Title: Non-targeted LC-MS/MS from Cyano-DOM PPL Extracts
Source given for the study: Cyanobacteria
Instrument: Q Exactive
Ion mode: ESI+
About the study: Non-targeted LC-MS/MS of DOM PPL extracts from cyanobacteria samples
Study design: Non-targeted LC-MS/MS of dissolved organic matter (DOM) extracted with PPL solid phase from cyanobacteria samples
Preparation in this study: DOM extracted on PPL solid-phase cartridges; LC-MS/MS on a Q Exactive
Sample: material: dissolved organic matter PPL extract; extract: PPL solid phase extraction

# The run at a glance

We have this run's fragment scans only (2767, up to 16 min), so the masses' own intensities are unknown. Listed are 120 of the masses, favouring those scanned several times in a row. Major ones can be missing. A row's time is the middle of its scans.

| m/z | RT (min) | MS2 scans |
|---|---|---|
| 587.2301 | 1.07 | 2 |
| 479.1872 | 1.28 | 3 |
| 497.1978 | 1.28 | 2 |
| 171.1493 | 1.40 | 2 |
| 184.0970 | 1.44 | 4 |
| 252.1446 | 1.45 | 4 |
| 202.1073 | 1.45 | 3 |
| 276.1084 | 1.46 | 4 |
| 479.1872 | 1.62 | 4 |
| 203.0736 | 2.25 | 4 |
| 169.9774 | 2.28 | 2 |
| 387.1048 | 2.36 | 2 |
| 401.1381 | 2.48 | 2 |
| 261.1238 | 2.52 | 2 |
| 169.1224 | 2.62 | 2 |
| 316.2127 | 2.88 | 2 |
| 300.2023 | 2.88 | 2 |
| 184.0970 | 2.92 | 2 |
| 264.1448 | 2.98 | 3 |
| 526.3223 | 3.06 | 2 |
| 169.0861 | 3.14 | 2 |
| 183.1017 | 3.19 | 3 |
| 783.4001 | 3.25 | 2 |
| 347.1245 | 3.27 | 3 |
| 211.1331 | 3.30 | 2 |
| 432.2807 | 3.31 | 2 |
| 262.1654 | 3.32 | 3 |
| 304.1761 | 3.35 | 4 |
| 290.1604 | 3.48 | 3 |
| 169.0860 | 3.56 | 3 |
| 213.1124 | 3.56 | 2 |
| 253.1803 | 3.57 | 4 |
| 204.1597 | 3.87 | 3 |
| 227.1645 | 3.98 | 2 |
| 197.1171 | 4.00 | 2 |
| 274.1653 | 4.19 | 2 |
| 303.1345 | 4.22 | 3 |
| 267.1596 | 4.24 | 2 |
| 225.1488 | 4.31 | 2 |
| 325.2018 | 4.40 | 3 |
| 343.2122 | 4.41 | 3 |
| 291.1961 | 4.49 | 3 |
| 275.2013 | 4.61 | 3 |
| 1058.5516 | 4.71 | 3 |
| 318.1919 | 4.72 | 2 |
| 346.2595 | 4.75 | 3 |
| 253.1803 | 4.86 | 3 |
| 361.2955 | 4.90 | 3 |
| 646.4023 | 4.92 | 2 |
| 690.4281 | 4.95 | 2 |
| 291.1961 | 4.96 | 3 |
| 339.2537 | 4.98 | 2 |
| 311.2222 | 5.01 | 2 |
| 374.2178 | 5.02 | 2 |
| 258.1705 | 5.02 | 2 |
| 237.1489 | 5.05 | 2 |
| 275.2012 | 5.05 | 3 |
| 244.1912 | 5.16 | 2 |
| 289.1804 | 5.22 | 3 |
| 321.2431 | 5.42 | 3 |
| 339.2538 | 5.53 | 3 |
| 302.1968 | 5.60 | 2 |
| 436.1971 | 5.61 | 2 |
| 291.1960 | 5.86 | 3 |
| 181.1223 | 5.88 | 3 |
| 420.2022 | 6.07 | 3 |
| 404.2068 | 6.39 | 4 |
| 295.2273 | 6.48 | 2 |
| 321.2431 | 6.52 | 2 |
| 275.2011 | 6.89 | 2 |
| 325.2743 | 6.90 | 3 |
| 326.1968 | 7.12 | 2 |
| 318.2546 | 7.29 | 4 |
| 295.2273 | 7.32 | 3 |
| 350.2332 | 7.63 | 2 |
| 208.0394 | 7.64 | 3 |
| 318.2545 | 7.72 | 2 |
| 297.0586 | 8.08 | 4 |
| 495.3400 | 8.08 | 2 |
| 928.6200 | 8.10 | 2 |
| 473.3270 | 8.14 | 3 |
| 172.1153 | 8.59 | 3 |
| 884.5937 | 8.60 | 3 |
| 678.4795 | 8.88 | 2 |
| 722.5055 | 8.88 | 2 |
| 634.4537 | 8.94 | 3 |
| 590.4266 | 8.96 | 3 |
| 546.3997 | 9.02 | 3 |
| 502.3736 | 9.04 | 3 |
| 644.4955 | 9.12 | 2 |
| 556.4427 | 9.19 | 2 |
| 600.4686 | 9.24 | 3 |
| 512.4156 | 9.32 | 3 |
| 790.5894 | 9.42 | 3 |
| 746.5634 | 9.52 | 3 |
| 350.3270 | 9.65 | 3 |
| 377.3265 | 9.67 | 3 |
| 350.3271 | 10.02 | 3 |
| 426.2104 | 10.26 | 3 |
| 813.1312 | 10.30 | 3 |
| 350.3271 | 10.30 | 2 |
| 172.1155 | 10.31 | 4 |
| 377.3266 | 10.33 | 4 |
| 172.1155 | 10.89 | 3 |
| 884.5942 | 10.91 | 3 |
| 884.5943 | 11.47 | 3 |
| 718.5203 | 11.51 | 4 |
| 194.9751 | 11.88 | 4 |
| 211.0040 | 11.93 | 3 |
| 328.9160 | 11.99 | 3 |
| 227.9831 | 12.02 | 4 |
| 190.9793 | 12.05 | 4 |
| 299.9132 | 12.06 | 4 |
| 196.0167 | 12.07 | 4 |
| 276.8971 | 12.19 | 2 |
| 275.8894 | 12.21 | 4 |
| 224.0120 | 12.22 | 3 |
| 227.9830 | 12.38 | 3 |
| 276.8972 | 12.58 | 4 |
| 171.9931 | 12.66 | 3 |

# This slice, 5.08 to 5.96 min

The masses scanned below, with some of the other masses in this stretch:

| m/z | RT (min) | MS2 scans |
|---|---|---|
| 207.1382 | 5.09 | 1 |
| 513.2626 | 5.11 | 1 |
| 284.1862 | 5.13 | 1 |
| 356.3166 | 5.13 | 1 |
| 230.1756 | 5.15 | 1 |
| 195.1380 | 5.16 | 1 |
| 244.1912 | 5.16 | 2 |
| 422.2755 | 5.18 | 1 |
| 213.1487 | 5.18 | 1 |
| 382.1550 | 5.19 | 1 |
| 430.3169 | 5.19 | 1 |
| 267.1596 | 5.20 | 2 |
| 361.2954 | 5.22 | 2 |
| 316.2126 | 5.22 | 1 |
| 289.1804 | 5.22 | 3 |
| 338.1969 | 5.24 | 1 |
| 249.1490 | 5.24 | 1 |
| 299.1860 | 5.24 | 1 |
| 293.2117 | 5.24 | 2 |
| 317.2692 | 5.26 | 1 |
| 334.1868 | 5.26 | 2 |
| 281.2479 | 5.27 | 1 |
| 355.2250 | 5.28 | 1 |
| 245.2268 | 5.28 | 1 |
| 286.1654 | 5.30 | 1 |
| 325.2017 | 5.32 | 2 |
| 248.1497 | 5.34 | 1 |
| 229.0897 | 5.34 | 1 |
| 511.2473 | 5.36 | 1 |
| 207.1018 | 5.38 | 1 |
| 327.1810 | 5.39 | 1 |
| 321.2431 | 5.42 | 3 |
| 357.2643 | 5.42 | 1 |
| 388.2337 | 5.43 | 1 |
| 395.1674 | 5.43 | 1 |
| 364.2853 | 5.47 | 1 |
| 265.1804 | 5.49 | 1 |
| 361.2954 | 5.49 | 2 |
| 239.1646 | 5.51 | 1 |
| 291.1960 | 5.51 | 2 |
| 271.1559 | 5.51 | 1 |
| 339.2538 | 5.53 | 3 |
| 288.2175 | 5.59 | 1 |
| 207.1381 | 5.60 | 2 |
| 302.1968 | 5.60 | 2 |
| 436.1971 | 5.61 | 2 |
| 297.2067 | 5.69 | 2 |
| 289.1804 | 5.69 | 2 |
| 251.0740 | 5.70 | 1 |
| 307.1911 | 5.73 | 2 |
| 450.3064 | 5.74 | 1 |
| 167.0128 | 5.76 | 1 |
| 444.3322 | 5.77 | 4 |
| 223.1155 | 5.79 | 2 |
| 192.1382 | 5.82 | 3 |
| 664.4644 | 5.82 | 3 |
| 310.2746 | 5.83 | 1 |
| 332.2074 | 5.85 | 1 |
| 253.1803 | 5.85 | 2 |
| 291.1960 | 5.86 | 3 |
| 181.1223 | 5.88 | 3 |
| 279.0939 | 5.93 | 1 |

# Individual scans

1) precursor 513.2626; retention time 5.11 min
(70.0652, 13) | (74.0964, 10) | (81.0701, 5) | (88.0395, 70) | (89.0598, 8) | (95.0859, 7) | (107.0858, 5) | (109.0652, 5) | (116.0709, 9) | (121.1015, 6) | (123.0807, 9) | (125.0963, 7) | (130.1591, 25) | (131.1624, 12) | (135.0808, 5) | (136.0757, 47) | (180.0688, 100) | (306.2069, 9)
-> Low-mass fragments fit 135.0808 C9H11O+, 130.1591 C8H20N+, 121.1015 C9H13+, 116.0709 C5H10NO2+, 109.0652 C7H9O+, 107.0858 C8H11+, 95.0859 C7H11+, 89.0598 C4H9O2+, 88.0395 C3H6NO2+, 81.0701 C6H9+, 74.0964 C4H12N+, 70.0652 C4H8N+. No confident formula. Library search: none.

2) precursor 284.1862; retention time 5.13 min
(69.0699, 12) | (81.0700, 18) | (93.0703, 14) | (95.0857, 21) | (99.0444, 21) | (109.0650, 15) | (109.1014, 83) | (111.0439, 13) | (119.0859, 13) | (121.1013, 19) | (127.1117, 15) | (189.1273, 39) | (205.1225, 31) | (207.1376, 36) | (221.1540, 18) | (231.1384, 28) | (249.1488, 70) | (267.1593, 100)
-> Composition C15H26NO4+; not identified further.
Peaks:
  69.0699 = C5H9+
  81.0700 = C6H9+
  93.0703 = C7H9+
  95.0857 = C7H11+
  99.0444 = C5H7O2+
  109.0650 = C7H9O+
  109.1014 = C8H13+
  111.0439 = C6H7O2+
  119.0859 = C9H11+
  121.1013 = C9H13+
  127.1117 = C8H15O+
  189.1273 = C13H17O+
  205.1225 = C13H17O2+
  207.1376 = C13H19O2+
  221.1540 = C14H21O2+
  231.1384 = C15H19O2+
  249.1488 = C15H21O3+
  267.1593 = C15H23O4+

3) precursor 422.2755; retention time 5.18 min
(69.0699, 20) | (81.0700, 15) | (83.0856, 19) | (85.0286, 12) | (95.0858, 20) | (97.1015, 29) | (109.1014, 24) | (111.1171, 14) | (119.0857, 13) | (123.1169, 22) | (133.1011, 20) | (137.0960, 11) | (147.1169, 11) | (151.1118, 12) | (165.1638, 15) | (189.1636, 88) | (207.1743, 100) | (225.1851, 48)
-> Composition C20H40NO8+; not identified further.
Peaks:
  69.0699 = C5H9+
  81.0700 = C6H9+
  83.0856 = C6H11+
  85.0286 = C4H5O2+
  95.0858 = C7H11+
  97.1015 = C7H13+
  109.1014 = C8H13+
  111.1171 = C8H15+
  119.0857 = C9H11+
  123.1169 = C9H15+
  133.1011 = C10H13+
  137.0960 = C9H13O+
  147.1169 = C11H15+
  151.1118 = C10H15O+
  165.1638 = C12H21+
  189.1636 = C14H21+
  207.1743 = C14H23O+
  225.1851 = C14H25O2+

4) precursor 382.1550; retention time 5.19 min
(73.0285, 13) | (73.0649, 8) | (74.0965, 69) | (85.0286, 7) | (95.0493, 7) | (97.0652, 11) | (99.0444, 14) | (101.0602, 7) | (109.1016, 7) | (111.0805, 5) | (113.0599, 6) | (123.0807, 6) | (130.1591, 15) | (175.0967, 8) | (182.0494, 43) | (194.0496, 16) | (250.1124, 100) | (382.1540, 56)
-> Ion C16H24N5O4S+, likely [M+H]+ of C16H23N5O4S; structure open. Likely class: Purine nucleosides.
Peaks:
  73.0285 = C3H5O2+
  73.0649 = C4H9O+
  74.0965 = C4H12N+
  85.0286 = C4H5O2+
  95.0493 = C6H7O+
  97.0652 = C6H9O+
  99.0444 = C5H7O2+
  101.0602 = C5H9O2+
  109.1016 = C8H13+
  111.0805 = C7H11O+
  113.0599 = C6H9O2+
  123.0807 = C8H11O+
  130.1591 = C8H20N+
  175.0967 = C8H15O4+
  194.0496 = C7H8N5S+
  250.1124 = C11H16N5S+
  382.1540 = C16H24N5O4S+ precursor
Candidates for C16H23N5O4S [M+H]+, with the chance of each:
  CSc1nc(NCC=C(C)C)c2ncn(C3OC(CO)C(O)C3O)c2n1 (0.38)
  C=C(C)CCNc1nc(SC)nc2c1ncn2C1OC(CO)C(O)C1O (0.07)
  CSc1nc2c(NCC=C(C)C)ncnc2n1C1OC(CO)C(O)C1O (0.05)
  none of these (0.50)

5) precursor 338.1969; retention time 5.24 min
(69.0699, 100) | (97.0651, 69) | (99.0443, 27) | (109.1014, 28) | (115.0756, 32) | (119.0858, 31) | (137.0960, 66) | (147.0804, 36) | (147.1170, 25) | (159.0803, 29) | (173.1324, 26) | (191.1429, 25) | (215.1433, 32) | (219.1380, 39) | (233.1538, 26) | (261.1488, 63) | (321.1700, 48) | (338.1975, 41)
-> Composition C18H28NO5+; not identified further.
Peaks:
  69.0699 = C5H9+
  97.0651 = C6H9O+
  99.0443 = C5H7O2+
  109.1014 = C8H13+
  115.0756 = C6H11O2+
  119.0858 = C9H11+
  137.0960 = C9H13O+
  147.0804 = C10H11O+
  147.1170 = C11H15+
  159.0803 = C11H11O+
  173.1324 = C13H17+
  191.1429 = C13H19O+
  215.1433 = C15H19O+
  219.1380 = C14H19O2+
  233.1538 = C15H21O2+
  261.1488 = C16H21O3+
  321.1700 = C18H25O5+
  338.1975 = C18H28NO5+ precursor

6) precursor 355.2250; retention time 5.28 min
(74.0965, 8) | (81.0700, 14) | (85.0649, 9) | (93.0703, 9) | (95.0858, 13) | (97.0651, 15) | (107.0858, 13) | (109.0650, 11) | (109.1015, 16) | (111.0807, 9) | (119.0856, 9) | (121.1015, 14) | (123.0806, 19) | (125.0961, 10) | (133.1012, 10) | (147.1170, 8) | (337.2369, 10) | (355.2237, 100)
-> Ion C18H36KO4+, likely [M+K]+ of C18H36O4; structure open. This ion alone may not settle the call.
Peaks:
  81.0700 = C6H9+
  85.0649 = C5H9O+
  93.0703 = C7H9+
  95.0858 = C7H11+
  97.0651 = C6H9O+
  107.0858 = C8H11+
  109.0650 = C7H9O+
  109.1015 = C8H13+
  111.0807 = C7H11O+
  119.0856 = C9H11+
  121.1015 = C9H13+
  123.0806 = C8H11O+
  125.0961 = C8H13O+
  133.1012 = C10H13+
  147.1170 = C11H15+
  355.2237 = C18H36KO4+ precursor

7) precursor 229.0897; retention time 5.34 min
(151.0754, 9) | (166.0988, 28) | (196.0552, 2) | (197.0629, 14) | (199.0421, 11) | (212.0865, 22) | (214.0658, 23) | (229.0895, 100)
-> Ion C11H17O3S+, likely [M+H]+ of C11H16O3S; structure open.
Peaks:
  151.0754 = C9H11O2+
  166.0988 = C10H14O2+•
  197.0629 = C10H13O2S+
  199.0421 = C9H11O3S+
  212.0865 = C11H16O2S+•
  214.0658 = C10H14O3S+•
  229.0895 = C11H17O3S+ precursor

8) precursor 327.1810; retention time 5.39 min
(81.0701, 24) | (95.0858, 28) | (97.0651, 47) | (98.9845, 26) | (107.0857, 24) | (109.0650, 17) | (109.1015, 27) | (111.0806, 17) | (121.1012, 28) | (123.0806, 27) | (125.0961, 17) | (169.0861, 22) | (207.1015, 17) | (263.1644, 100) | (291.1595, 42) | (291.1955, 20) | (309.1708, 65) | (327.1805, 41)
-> Composition C17H27O6+; not identified further.
Peaks:
  81.0701 = C6H9+
  95.0858 = C7H11+
  97.0651 = C6H9O+
  107.0857 = C8H11+
  109.0650 = C7H9O+
  109.1015 = C8H13+
  111.0806 = C7H11O+
  121.1012 = C9H13+
  123.0806 = C8H11O+
  125.0961 = C8H13O+
  169.0861 = C9H13O3+
  207.1015 = C12H15O3+
  263.1644 = C16H23O3+
  291.1595 = C17H23O4+
  309.1708 = C17H25O5+
  327.1805 = C17H27O6+ precursor

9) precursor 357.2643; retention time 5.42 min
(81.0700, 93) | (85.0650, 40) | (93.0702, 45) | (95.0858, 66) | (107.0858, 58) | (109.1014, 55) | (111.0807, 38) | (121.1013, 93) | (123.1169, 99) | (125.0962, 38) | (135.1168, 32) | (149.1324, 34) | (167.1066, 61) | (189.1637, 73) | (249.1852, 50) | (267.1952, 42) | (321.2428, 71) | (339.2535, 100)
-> Ion C20H37O5+, likely [M+H]+ of C20H36O5; structure open.
Peaks:
  81.0700 = C6H9+
  85.0650 = C5H9O+
  93.0702 = C7H9+
  95.0858 = C7H11+
  107.0858 = C8H11+
  109.1014 = C8H13+
  111.0807 = C7H11O+
  121.1013 = C9H13+
  123.1169 = C9H15+
  125.0962 = C8H13O+
  135.1168 = C10H15+
  149.1324 = C11H17+
  167.1066 = C10H15O2+
  189.1637 = C14H21+
  267.1952 = C16H27O3+
  321.2428 = C20H33O3+
  339.2535 = C20H35O4+

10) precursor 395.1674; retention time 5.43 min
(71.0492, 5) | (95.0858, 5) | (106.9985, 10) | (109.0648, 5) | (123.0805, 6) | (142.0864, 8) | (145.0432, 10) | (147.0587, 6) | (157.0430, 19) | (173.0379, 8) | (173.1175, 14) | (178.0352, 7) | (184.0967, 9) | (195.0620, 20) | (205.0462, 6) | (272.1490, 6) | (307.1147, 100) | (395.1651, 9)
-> Ion formula probably C18H28NaO8+. This ion alone may not settle the call.
Peaks:
  71.0492 = C4H7O+
  95.0858 = C7H11+
  106.9985 = C2H3O5+
  109.0648 = C7H9O+
  123.0805 = C8H11O+
  173.1175 = C9H17O3+
  195.0620 = C8H12NaO4+
  205.0462 = C9H10NaO4+
  307.1147 = C14H20NaO6+
  395.1651 = C18H28NaO8+ precursor

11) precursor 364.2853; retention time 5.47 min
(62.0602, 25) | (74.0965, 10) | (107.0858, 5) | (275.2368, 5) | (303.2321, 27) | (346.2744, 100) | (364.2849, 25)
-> Ion C22H38NO3+, likely [M+H]+ of C22H37NO3; structure open.
Peaks:
  62.0602 = C2H8NO+
  74.0965 = C4H12N+
  107.0858 = C8H11+
  275.2368 = C19H31O+
  303.2321 = C20H31O2+
  346.2744 = C22H36NO2+
  364.2849 = C22H38NO3+ precursor

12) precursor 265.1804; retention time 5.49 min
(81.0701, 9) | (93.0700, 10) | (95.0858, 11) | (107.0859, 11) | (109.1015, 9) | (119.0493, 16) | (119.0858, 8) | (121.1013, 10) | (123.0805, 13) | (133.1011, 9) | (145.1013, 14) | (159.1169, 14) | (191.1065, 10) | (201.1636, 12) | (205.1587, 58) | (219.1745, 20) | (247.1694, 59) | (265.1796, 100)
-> Composition C16H25O3+; not identified further.
Peaks:
  81.0701 = C6H9+
  93.0700 = C7H9+
  95.0858 = C7H11+
  107.0859 = C8H11+
  109.1015 = C8H13+
  119.0493 = C8H7O+
  119.0858 = C9H11+
  121.1013 = C9H13+
  123.0805 = C8H11O+
  133.1011 = C10H13+
  145.1013 = C11H13+
  159.1169 = C12H15+
  191.1065 = C12H15O2+
  201.1636 = C15H21+
  205.1587 = C14H21O+
  219.1745 = C15H23O+
  247.1694 = C16H23O2+
  265.1796 = C16H25O3+ precursor

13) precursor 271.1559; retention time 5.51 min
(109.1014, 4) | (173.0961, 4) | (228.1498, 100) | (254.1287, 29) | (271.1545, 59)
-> Composition C15H19N4O+; not identified further. Possibly formed in the source.
Peaks:
  109.1014 = C8H13+
  228.1498 = C14H18N3+
  254.1287 = C15H16N3O+
  271.1545 = C15H19N4O+ precursor

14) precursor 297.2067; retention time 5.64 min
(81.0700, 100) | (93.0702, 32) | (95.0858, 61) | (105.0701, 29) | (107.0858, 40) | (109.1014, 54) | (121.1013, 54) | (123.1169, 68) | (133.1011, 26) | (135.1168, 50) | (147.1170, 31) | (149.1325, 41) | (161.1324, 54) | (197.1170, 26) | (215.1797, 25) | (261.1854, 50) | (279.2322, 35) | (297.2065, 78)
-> Composition C17H29O4+; not identified further.
Peaks:
  81.0700 = C6H9+
  93.0702 = C7H9+
  95.0858 = C7H11+
  105.0701 = C8H9+
  107.0858 = C8H11+
  109.1014 = C8H13+
  121.1013 = C9H13+
  123.1169 = C9H15+
  133.1011 = C10H13+
  135.1168 = C10H15+
  147.1170 = C11H15+
  149.1325 = C11H17+
  161.1324 = C12H17+
  197.1170 = C11H17O3+
  215.1797 = C16H23+
  261.1854 = C17H25O2+
  297.2065 = C17H29O4+ precursor

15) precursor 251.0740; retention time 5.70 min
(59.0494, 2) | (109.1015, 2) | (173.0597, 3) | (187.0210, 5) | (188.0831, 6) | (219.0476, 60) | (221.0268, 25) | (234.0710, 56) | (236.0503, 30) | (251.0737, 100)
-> Ion C13H15O3S+, likely [M+H]+ of C13H14O3S; structure open.
Peaks:
  59.0494 = C3H7O+
  173.0597 = C11H9O2+
  187.0210 = C11H7OS+
  188.0831 = C12H12O2+•
  219.0476 = C12H11O2S+
  221.0268 = C11H9O3S+
  234.0710 = C13H14O2S+•
  236.0503 = C12H12O3S+•
  251.0737 = C13H15O3S+ precursor
Candidates for C13H14O3S [M+H]+, with the chance of each:
  Dichocetide B, COc1cc([S+](C)[O-])c(OC)c2ccccc12 (0.34)
  none of these (0.66)

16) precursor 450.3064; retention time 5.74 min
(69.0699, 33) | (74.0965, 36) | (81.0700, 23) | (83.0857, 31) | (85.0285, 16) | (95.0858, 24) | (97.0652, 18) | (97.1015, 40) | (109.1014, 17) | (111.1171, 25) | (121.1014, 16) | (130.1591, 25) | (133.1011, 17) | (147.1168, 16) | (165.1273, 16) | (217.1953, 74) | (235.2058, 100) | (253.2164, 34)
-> Composition C22H44NO8+; not identified further.
Peaks:
  69.0699 = C5H9+
  81.0700 = C6H9+
  83.0857 = C6H11+
  85.0285 = C4H5O2+
  95.0858 = C7H11+
  97.0652 = C6H9O+
  97.1015 = C7H13+
  109.1014 = C8H13+
  111.1171 = C8H15+
  121.1014 = C9H13+
  133.1011 = C10H13+
  147.1168 = C11H15+
  165.1273 = C11H17O+
  217.1953 = C16H25+
  235.2058 = C16H27O+
  253.2164 = C16H29O2+

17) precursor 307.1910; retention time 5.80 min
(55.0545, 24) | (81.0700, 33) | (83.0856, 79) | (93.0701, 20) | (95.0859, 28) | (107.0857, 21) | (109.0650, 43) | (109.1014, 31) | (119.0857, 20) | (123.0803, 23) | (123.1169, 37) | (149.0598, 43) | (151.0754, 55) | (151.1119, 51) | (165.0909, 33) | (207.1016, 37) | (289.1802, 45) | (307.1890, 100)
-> Composition C18H27O4+; not identified further.
Peaks:
  55.0545 = C4H7+
  81.0700 = C6H9+
  83.0856 = C6H11+
  93.0701 = C7H9+
  95.0859 = C7H11+
  107.0857 = C8H11+
  109.0650 = C7H9O+
  109.1014 = C8H13+
  119.0857 = C9H11+
  123.0803 = C8H11O+
  123.1169 = C9H15+
  149.0598 = C9H9O2+
  151.0754 = C9H11O2+
  151.1119 = C10H15O+
  165.0909 = C10H13O2+
  207.1016 = C12H15O3+
  289.1802 = C18H25O3+
  307.1890 = C18H27O4+ precursor

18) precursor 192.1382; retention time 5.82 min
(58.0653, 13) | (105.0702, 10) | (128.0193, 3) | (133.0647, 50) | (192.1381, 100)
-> Composition C12H18NO+; not identified further.
Peaks:
  58.0653 = C3H8N+
  105.0702 = C8H9+
  133.0647 = C9H9O+
  192.1381 = C12H18NO+ precursor

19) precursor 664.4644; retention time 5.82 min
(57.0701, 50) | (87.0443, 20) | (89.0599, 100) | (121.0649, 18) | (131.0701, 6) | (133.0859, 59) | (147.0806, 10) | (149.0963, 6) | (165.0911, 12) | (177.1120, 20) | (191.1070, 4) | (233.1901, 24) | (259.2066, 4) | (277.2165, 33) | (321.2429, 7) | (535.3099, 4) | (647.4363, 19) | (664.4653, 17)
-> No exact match. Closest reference: Nonoxynol-9, CCCCCCCCCc1ccc(OCCOCCOCCOCCOCCOCCOCCOCCOCCO)cc1 ([M+NH4]+ 634.4525), shifted by +30.0106 (+CH2O). (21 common, 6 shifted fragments) That gives C34H62O11 ([M+NH4]+). Treat the relationship as a lead only.
Peaks:
  57.0701 = C4H9+
  87.0443 = C4H7O2+
  89.0599 = C4H9O2+
  121.0649 = C8H9O+
  131.0701 = C6H11O3+
  133.0859 = C6H13O3+
  147.0806 = C10H11O+
  149.0963 = C10H13O+
  165.0911 = C10H13O2+
  177.1120 = C8H17O4+
  191.1070 = C12H15O2+
  277.2165 = C18H29O2+
  321.2429 = C20H33O3+
  647.4363 = C34H63O11+
  664.4653 = C34H66NO11+ precursor

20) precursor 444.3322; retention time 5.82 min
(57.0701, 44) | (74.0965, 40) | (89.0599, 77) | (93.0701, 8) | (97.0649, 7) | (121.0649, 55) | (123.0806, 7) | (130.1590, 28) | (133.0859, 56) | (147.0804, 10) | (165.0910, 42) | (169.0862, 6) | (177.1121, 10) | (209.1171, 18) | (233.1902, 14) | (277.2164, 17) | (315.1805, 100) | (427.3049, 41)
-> Composition C24H46NO6+; not identified further.
Peaks:
  57.0701 = C4H9+
  93.0701 = C7H9+
  97.0649 = C6H9O+
  121.0649 = C8H9O+
  123.0806 = C8H11O+
  147.0804 = C10H11O+
  165.0910 = C10H13O2+
  169.0862 = C9H13O3+
  209.1171 = C12H17O3+
  233.1902 = C16H25O+
  315.1805 = C16H27O6+
  427.3049 = C24H43O6+

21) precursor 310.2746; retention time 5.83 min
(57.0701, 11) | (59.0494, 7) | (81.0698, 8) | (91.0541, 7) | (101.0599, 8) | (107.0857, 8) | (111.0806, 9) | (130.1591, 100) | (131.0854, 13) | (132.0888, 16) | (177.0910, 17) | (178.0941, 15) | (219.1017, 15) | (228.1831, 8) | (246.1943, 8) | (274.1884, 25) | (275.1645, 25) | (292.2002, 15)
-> Ion formula probably C19H36NO2+. Some main peaks are unassigned, so the spectrum may be mixed.

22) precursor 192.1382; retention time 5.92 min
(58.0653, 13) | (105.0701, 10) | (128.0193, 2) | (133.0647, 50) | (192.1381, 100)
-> Composition C12H18NO+; not identified further.
Peaks:
  58.0653 = C3H8N+
  105.0701 = C8H9+
  133.0647 = C9H9O+
  192.1381 = C12H18NO+ precursor

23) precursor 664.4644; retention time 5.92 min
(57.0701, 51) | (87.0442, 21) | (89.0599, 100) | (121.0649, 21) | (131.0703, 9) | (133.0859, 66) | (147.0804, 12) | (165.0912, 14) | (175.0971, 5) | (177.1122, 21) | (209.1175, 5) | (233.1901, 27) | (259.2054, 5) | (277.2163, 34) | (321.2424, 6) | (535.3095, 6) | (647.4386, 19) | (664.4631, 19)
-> Level 3: related to the [M+NH4]+ ion of Nonoxynol-9, CCCCCCCCCc1ccc(OCCOCCOCCOCCOCCOCCOCCOCCOCCO)cc1, with +CH2O (+30.0106 Da). (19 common, 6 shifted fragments) Formula C34H62O11, [M+NH4]+. The link is tentative.
Peaks:
  57.0701 = C4H9+
  87.0442 = C4H7O2+
  89.0599 = C4H9O2+
  121.0649 = C8H9O+
  131.0703 = C6H11O3+
  133.0859 = C6H13O3+
  147.0804 = C10H11O+
  165.0912 = C10H13O2+
  175.0971 = C8H15O4+
  177.1122 = C8H17O4+
  209.1175 = C12H17O3+
  277.2163 = C18H29O2+
  321.2424 = C20H33O3+
  647.4386 = C34H63O11+
  664.4631 = C34H66NO11+ precursor

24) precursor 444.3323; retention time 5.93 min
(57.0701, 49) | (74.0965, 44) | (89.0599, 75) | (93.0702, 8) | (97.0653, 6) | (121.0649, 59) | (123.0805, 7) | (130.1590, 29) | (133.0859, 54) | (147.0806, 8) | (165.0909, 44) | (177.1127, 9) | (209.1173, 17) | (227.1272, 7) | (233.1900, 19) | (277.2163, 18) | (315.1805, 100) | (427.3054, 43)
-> Composition C24H46NO6+; not identified further. Likely class: Benzene and substituted derivatives.
Peaks:
  57.0701 = C4H9+
  93.0702 = C7H9+
  97.0653 = C6H9O+
  121.0649 = C8H9O+
  123.0805 = C8H11O+
  147.0806 = C10H11O+
  165.0909 = C10H13O2+
  209.1173 = C12H17O3+
  227.1272 = C12H19O4+
  233.1900 = C16H25O+
  315.1805 = C16H27O6+
  427.3054 = C24H43O6+

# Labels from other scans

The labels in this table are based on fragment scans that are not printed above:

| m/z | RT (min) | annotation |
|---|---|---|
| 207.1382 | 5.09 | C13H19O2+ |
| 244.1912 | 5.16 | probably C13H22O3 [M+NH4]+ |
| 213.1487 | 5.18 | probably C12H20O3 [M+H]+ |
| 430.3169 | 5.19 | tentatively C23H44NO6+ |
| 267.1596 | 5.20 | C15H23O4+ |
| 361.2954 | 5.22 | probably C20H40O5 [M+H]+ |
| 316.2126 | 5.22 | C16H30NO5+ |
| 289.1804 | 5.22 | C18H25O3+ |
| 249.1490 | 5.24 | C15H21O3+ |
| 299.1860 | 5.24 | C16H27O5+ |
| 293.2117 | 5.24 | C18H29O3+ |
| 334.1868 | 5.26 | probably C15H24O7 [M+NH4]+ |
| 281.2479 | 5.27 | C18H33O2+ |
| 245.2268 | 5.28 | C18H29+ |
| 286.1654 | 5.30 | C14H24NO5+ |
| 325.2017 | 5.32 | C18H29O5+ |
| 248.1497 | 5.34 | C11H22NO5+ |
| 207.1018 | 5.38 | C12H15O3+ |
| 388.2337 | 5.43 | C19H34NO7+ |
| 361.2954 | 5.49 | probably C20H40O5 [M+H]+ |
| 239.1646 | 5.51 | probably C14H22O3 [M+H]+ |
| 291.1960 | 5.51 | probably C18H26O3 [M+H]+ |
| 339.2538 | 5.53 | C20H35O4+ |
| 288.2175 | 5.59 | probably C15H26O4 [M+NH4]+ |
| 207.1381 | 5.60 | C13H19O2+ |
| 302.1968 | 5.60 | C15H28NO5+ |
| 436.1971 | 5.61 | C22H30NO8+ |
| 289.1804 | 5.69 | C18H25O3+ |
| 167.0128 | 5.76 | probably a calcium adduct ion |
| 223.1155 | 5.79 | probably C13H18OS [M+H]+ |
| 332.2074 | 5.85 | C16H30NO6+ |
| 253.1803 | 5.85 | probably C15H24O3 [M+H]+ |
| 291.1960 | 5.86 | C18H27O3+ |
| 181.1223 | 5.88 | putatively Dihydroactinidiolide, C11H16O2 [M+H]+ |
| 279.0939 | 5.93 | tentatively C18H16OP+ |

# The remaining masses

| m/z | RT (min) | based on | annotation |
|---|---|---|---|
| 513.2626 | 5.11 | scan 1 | not assigned |
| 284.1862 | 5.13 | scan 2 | C15H26NO4+ |
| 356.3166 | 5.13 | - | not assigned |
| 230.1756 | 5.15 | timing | probably [M+NH4]+ of the molecule that gives 213.1487 (C12H20O3) |
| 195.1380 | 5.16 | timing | probably [M+H-H2O]+ of the molecule that gives 213.1487 (C12H20O3) |
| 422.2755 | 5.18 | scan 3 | C20H40NO8+ |
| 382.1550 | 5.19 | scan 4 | probably C16H23N5O4S [M+H]+ |
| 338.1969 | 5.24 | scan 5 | C18H28NO5+ |
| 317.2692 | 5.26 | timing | probably [M+H]+ of the molecule that gives 355.2250 (C18H36O4) |
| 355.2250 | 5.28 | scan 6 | probably C18H36O4 [M+K]+ |
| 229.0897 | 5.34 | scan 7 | probably C11H16O3S [M+H]+ |
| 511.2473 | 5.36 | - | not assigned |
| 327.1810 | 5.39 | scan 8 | C17H27O6+ |
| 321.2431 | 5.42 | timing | probably [M+H-2H2O]+ of the molecule that gives 357.2643 (C20H36O5) |
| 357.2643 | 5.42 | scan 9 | probably C20H36O5 [M+H]+ |
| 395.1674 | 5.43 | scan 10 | tentatively C18H28NaO8+ |
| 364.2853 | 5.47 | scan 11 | probably C22H37NO3 [M+H]+ |
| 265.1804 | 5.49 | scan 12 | C16H25O3+ |
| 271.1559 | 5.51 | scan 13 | C15H19N4O+ |
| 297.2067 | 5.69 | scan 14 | C17H29O4+ |
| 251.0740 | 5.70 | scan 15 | probably C13H14O3S [M+H]+ |
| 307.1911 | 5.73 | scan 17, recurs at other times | C18H27O4+ (perhaps background, or a peak's tail) |
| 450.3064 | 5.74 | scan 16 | C22H44NO8+ |
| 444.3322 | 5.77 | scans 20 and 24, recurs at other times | C24H46NO6+ (perhaps background, or a peak's tail) |
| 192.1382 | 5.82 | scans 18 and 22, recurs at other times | C12H18NO+ (perhaps background, or a peak's tail) |
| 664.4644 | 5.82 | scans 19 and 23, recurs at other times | probably C34H62O11 [M+NH4]+ (perhaps background, or a peak's tail) |
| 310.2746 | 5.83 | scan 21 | tentatively C19H36NO2+ (the spectrum may be mixed) |

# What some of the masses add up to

- At 5.18 min, 3 masses probably come from one molecule, C12H20O3: 213.1487 [M+H]+, 230.1756 [M+NH4]+ and 195.1380 [M+H-H2O]+.
- At 5.28 min, 2 masses probably come from one molecule, C18H36O4: 355.2250 [M+K]+ and 317.2692 [M+H]+.
- At 5.42 min, 2 masses probably come from one molecule, C20H36O5: 357.2643 [M+H]+ and 321.2431 [M+H-2H2O]+.